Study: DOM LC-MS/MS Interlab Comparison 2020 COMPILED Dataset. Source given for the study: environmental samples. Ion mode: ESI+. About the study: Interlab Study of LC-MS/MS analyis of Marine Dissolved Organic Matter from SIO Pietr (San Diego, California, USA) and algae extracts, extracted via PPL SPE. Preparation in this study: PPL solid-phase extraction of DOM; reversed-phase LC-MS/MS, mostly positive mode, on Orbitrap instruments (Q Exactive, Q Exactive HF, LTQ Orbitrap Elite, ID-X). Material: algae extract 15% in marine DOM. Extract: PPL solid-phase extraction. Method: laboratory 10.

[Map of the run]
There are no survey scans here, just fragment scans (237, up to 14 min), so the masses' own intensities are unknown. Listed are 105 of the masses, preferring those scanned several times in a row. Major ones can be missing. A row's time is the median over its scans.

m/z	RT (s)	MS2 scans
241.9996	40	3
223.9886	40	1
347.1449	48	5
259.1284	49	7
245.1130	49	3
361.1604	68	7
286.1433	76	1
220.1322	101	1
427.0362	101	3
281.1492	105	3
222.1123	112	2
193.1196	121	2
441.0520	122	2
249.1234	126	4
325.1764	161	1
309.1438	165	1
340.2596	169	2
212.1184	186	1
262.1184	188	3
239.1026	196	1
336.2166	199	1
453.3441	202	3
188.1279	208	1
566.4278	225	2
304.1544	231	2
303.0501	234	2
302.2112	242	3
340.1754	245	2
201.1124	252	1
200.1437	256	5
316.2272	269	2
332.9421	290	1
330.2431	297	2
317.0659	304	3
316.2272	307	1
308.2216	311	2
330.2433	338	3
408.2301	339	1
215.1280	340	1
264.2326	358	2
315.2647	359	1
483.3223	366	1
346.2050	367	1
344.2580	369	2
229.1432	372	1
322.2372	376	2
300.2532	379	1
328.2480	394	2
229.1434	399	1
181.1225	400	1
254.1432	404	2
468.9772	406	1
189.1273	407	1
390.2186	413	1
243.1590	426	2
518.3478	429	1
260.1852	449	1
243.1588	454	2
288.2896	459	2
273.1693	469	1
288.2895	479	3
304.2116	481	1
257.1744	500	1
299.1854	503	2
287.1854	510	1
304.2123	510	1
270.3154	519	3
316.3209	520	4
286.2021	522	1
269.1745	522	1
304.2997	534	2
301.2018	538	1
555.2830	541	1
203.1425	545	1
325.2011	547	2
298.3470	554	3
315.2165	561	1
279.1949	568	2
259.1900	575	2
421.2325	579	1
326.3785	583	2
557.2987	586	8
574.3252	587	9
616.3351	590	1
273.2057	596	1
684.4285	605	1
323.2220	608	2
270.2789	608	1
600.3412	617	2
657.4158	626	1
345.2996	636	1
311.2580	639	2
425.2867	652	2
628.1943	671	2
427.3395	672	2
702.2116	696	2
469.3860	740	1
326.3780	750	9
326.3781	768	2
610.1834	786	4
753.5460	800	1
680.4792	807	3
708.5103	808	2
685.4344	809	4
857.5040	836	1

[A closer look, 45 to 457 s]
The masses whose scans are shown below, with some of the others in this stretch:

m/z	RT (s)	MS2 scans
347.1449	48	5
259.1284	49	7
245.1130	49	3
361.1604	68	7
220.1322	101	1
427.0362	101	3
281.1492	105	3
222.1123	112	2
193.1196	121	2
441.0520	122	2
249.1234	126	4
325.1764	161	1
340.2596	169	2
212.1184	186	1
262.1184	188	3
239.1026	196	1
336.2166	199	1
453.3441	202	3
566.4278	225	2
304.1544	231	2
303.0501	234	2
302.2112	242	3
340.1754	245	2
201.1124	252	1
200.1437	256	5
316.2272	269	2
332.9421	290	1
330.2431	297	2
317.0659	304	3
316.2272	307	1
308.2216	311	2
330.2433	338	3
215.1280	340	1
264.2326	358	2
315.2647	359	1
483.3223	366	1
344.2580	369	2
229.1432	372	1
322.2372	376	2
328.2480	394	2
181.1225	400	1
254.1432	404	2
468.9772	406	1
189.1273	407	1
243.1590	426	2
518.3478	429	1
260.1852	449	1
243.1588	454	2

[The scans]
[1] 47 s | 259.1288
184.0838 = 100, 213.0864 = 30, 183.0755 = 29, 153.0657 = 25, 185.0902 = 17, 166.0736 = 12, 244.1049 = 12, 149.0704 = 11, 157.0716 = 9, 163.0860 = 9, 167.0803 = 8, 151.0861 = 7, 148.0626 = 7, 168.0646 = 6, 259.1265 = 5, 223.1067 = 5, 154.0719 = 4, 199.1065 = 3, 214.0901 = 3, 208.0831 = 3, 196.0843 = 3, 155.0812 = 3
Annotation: Ion C11H19N2O5+, likely [M+H]+ of C11H18N2O5; structure open.
Peaks: m/z 259.1265 C11H19N2O5+ (precursor) | m/z 244.1049 C10H16N2O5+• | m/z 213.0864 C9H13N2O4+ | m/z 184.0838 C8H12N2O3+• | m/z 166.0736 C8H10N2O2+• | m/z 163.0860 C9H11N2O+ | m/z 153.0657 C7H9N2O2+ | m/z 151.0861 C8H11N2O+ | m/z 149.0704 C8H9N2O+

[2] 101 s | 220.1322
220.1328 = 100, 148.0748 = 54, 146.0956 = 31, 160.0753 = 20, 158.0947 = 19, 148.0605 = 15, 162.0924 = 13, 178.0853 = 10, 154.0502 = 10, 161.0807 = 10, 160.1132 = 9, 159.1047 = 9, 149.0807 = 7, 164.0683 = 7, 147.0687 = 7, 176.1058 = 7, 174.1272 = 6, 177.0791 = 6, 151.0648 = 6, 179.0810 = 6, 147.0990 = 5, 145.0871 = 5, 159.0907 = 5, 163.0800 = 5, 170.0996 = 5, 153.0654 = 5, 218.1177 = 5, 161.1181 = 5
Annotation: Tentative composition C13H18NO2+. This scan alone may not settle the call.
Peaks: m/z 220.1328 C13H18NO2+ (precursor) | m/z 177.0791 C10H11NO2+• | m/z 174.1272 C12H16N+ | m/z 162.0924 C10H12NO+ | m/z 160.1132 C11H14N+ | m/z 160.0753 C10H10NO+ | m/z 159.1047 C11H13N+• | m/z 148.0748 C9H10NO+ | m/z 147.0687 C9H9NO+• | m/z 146.0956 C10H12N+

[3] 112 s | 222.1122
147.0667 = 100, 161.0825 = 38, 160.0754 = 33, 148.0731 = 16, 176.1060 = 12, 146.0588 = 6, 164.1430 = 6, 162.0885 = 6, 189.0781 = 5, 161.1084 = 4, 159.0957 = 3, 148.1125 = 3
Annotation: Tentative composition C12H16NO3+. The call may need more than this one scan.

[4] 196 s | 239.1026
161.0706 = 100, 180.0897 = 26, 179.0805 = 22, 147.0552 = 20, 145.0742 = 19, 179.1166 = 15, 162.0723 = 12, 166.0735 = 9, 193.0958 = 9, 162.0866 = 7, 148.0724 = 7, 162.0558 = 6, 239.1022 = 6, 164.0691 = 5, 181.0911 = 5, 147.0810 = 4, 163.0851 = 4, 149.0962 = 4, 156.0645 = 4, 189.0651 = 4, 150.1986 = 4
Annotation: Ion C11H15N2O4+, likely [M+H]+ of C11H14N2O4; structure open.
Peaks: m/z 239.1022 C11H15N2O4+ (precursor) | m/z 189.0651 C10H9N2O2+ | m/z 180.0897 C9H12N2O2+• | m/z 162.0558 C9H8NO2+ | m/z 161.0706 C9H9N2O+ | m/z 149.0962 C10H13O+ | m/z 147.0552 C8H7N2O+

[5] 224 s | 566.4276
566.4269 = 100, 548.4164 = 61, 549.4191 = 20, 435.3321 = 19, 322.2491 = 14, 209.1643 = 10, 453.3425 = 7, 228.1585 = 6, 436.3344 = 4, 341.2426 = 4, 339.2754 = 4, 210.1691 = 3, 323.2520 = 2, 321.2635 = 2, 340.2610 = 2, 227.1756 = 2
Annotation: Ion C30H56N5O5+, likely [M+H]+ of C30H55N5O5; structure open.
Ranked candidates for C30H55N5O5 [M+H]+: O=C1CCCCCNC(=O)CCCCCNC(=O)CCCCCNC(=O)CCCCCNC(=O)CCCCCN1 45% | not listed 55%
Peaks: m/z 566.4269 C30H56N5O5+ (precursor) | m/z 548.4164 C30H54N5O4+ | m/z 453.3425 C24H45N4O4+ | m/z 435.3321 C24H43N4O3+ | m/z 339.2754 C18H35N4O2+ | m/z 322.2491 C18H32N3O2+ | m/z 209.1643 C12H21N2O+

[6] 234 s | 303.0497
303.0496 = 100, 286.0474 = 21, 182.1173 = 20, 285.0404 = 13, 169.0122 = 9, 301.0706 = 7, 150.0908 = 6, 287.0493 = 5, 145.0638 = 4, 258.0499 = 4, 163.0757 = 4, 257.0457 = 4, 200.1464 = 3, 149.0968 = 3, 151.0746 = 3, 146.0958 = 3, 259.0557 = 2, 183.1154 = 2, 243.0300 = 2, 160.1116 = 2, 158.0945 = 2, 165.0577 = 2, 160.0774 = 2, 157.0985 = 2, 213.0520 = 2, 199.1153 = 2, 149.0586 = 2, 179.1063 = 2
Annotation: Composition C15H11O7+; not identified further.

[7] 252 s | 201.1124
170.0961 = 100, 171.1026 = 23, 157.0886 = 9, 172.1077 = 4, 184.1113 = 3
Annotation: Mass differences fit CH2O to 171.1026. No confident formula. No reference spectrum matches.

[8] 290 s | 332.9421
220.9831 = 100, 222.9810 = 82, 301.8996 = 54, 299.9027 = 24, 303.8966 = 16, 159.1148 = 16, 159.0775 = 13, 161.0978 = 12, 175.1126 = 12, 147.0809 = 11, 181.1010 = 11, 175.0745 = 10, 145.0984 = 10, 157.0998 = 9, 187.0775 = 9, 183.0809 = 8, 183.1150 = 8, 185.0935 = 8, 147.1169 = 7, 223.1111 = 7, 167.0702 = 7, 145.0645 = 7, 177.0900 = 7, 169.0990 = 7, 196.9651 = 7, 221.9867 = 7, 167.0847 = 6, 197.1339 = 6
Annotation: Mass differences fit CH5N to 301.8996. No confident formula. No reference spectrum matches.

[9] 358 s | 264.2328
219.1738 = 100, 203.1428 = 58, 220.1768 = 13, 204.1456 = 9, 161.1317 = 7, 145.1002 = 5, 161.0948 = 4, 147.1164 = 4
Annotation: Ranked ion formulas (unconfirmed): C17H30NO+ 0.31. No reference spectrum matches.

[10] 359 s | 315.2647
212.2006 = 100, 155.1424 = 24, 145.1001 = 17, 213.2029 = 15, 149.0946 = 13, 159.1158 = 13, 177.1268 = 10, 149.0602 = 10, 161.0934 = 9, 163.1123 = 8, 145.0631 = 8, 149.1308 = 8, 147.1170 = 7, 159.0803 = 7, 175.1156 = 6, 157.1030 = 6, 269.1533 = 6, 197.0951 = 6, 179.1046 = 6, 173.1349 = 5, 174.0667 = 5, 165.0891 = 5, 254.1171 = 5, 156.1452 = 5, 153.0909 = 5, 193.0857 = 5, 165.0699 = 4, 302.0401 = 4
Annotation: Tentative composition C17H35N2O3+.
Ranked candidates: 2-[3-(decanoylamino)propyl-dimethylazaniumyl]acetate, CCCCCCCCCC(=O)NCCC[N+](C)(C)CC(=O)[O-] as [M+H]+ 21% | carboxymethyl-[3-(decanoylamino)propyl]-dimethylazanium, CCCCCCCCCC(=O)NCCC[N+](C)(C)CC(=O)O as [M]+ 4% | not listed 75%
Peaks: m/z 212.2006 C13H26NO+ | m/z 163.1123 C11H15O+ | m/z 159.0803 C11H11O+ | m/z 155.1424 C10H19O+ | m/z 153.0909 C9H13O2+ | m/z 149.0602 C9H9O2+ | m/z 147.1170 C11H15+

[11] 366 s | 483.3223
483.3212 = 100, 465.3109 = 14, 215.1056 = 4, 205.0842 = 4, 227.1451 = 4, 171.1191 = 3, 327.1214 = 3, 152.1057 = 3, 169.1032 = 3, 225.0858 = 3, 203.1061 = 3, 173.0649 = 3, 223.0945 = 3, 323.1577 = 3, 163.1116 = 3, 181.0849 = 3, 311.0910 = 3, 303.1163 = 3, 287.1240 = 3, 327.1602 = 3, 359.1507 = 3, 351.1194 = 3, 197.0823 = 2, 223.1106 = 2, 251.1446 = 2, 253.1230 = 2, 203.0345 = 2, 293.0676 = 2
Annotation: Mass differences fit H2O to 465.3109. By mass alone: 163.1116 C11H15O+. No confident formula. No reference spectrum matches.

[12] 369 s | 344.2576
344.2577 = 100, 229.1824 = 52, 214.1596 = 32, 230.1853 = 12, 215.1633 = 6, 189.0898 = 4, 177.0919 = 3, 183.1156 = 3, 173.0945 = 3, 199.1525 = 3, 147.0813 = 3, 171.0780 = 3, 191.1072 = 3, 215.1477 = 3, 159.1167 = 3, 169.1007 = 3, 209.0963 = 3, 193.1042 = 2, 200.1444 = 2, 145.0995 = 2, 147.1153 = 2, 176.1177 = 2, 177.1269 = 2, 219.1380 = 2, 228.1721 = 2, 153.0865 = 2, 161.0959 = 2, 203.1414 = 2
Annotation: Ranked ion formulas (unconfirmed): C22H34NO2+ 0.56. Top candidate: [M+H]+ of C22H33NO2. Under C22H34NO2+: fragments: 219.1380 C14H19O2+, 214.1596 C15H20N+, 200.1444 C14H18N+, 191.1072 C12H15O2+, 177.1269 C12H17O+, 177.0919 C11H13O2+, 169.1007 C13H13+, 161.0959 C11H13O+, 159.1167 C12H15+, 147.0813 C10H11O+. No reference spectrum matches.

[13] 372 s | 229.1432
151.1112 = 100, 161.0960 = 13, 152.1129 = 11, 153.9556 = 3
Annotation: Ion C12H21O4+, likely [M+H]+ of C12H20O4; structure open.
Peaks: m/z 161.0960 C11H13O+ | m/z 151.1112 C10H15O+

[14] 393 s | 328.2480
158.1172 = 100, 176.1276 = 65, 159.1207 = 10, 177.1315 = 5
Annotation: [M+H]+ of C18H33NO4; probably CC(C)CC1NC(=O)CCCCCCCC(C)OC(=O)CC1O or a near isomer.
Ranked candidates for C18H33NO4 [M+H]+: CC(C)CC1NC(=O)CCCCCCCC(C)OC(=O)CC1O 31% | not listed 69%
Peaks: m/z 176.1276 C8H18NO3+ | m/z 158.1172 C8H16NO2+

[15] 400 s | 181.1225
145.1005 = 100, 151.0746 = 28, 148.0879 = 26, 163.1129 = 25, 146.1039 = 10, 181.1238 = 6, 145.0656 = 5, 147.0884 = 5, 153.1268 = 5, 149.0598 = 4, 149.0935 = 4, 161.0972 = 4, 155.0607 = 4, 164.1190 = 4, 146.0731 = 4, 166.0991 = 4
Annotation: Composition C11H17O2+; not identified further. This ion alone may not settle the call.
Peaks: m/z 181.1238 C11H17O2+ (precursor) | m/z 153.1268 C10H17O+ | m/z 151.0746 C9H11O2+ | m/z 148.0879 C10H12O+• | m/z 145.1005 C11H13+

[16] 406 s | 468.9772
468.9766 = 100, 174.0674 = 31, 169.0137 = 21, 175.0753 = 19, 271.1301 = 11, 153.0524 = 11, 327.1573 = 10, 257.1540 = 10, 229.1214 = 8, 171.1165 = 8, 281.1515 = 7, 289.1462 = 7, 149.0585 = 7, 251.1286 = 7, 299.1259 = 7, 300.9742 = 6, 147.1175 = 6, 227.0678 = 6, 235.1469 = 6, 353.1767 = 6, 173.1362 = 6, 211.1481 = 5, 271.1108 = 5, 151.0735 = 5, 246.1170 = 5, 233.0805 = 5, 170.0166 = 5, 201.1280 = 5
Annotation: By mass alone: 171.1165 C13H15+, 147.1175 C11H15+. No confident formula. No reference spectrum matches.

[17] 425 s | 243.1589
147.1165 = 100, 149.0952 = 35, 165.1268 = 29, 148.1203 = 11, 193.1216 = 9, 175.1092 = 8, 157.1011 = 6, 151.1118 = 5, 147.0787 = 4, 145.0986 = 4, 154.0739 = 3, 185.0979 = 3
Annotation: Ion C13H23O4+, likely [M+H]+ of C13H22O4; structure open.
Peaks: m/z 193.1216 C12H17O2+ | m/z 165.1268 C11H17O+ | m/z 157.1011 C12H13+ | m/z 151.1118 C10H15O+ | m/z 147.1165 C11H15+

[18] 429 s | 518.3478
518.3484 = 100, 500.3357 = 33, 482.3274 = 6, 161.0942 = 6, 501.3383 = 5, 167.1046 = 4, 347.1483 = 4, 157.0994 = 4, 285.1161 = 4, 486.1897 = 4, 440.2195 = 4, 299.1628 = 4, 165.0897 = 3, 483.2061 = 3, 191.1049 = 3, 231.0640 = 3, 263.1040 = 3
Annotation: Tentative composition C30H48NO6+.
Peaks: m/z 518.3484 C30H48NO6+ (precursor) | m/z 500.3357 C30H46NO5+ | m/z 482.3274 C30H44NO4+ | m/z 347.1483 C19H23O6+

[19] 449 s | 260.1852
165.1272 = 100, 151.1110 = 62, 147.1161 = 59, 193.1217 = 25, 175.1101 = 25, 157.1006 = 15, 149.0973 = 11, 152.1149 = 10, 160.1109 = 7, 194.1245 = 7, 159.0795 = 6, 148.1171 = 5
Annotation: Tentative composition C13H26NO4+. This ion alone may not settle the call.
Peaks: m/z 193.1217 C12H17O2+ | m/z 165.1272 C11H17O+ | m/z 157.1006 C12H13+ | m/z 151.1110 C10H15O+ | m/z 147.1161 C11H15+

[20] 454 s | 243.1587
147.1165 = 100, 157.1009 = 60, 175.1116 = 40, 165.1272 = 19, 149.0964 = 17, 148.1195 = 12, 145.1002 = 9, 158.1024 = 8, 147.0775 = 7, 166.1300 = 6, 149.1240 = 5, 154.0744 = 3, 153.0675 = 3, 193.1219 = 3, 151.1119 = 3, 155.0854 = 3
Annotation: Ion C13H23O4+, likely [M+H]+ of C13H22O4; structure open.
Peaks: m/z 175.1116 C12H15O+ | m/z 165.1272 C11H17O+ | m/z 157.1009 C12H13+ | m/z 149.0964 C10H13O+ | m/z 147.1165 C11H15+

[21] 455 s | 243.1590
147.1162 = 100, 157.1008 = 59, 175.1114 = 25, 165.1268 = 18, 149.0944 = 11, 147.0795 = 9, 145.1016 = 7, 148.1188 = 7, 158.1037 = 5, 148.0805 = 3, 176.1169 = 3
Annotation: Ion C13H23O4+, likely [M+H]+ of C13H22O4; structure open.
Peaks: m/z 175.1114 C12H15O+ | m/z 165.1268 C11H17O+ | m/z 157.1008 C12H13+ | m/z 147.1162 C11H15+ | m/z 145.1016 C11H13+

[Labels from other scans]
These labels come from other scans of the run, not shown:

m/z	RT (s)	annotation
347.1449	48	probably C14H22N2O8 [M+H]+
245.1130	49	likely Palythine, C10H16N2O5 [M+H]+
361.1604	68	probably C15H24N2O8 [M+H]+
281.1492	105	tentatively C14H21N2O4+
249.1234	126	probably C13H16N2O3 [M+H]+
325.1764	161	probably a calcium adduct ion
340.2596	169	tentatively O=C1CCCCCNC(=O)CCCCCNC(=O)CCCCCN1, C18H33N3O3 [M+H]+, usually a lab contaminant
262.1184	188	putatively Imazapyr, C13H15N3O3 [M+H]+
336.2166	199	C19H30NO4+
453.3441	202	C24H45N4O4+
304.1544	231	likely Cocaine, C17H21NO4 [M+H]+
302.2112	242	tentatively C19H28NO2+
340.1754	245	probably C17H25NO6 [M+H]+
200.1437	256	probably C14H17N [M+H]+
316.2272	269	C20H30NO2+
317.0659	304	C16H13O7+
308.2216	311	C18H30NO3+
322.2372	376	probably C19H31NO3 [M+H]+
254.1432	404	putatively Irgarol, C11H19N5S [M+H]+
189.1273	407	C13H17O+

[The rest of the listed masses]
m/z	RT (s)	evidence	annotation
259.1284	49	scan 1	probably C11H18N2O5 [M+H]+
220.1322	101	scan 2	tentatively C13H18NO2+
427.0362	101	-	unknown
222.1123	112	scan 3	tentatively C12H16NO3+
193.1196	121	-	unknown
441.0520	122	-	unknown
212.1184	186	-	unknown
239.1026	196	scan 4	probably C11H14N2O4 [M+H]+
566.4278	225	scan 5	probably C30H55N5O5 [M+H]+
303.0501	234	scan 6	probably C15H11O7+
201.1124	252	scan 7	unknown
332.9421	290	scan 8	unknown
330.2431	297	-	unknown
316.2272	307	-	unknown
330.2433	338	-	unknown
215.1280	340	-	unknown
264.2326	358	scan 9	unknown
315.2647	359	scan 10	tentatively C17H35N2O3+
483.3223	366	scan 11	unknown
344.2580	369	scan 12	unknown
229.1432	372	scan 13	probably C12H20O4 [M+H]+
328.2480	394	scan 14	likely CC(C)CC1NC(=O)CCCCCCCC(C)OC(=O)CC1O or an isomer, C18H33NO4 [M+H]+
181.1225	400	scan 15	probably C11H17O2+
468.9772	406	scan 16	unknown
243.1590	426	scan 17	probably C13H22O4 [M+H]+
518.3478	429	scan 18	tentatively C30H48NO6+
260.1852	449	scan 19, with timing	probably [M+NH4]+ of the molecule that gives 243.1588 (C13H22O4)
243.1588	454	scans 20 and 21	probably C13H22O4 [M+H]+

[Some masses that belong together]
- At 454 s, 2 masses probably come from one molecule, C13H22O4: 243.1588 [M+H]+ and 260.1852 [M+NH4]+.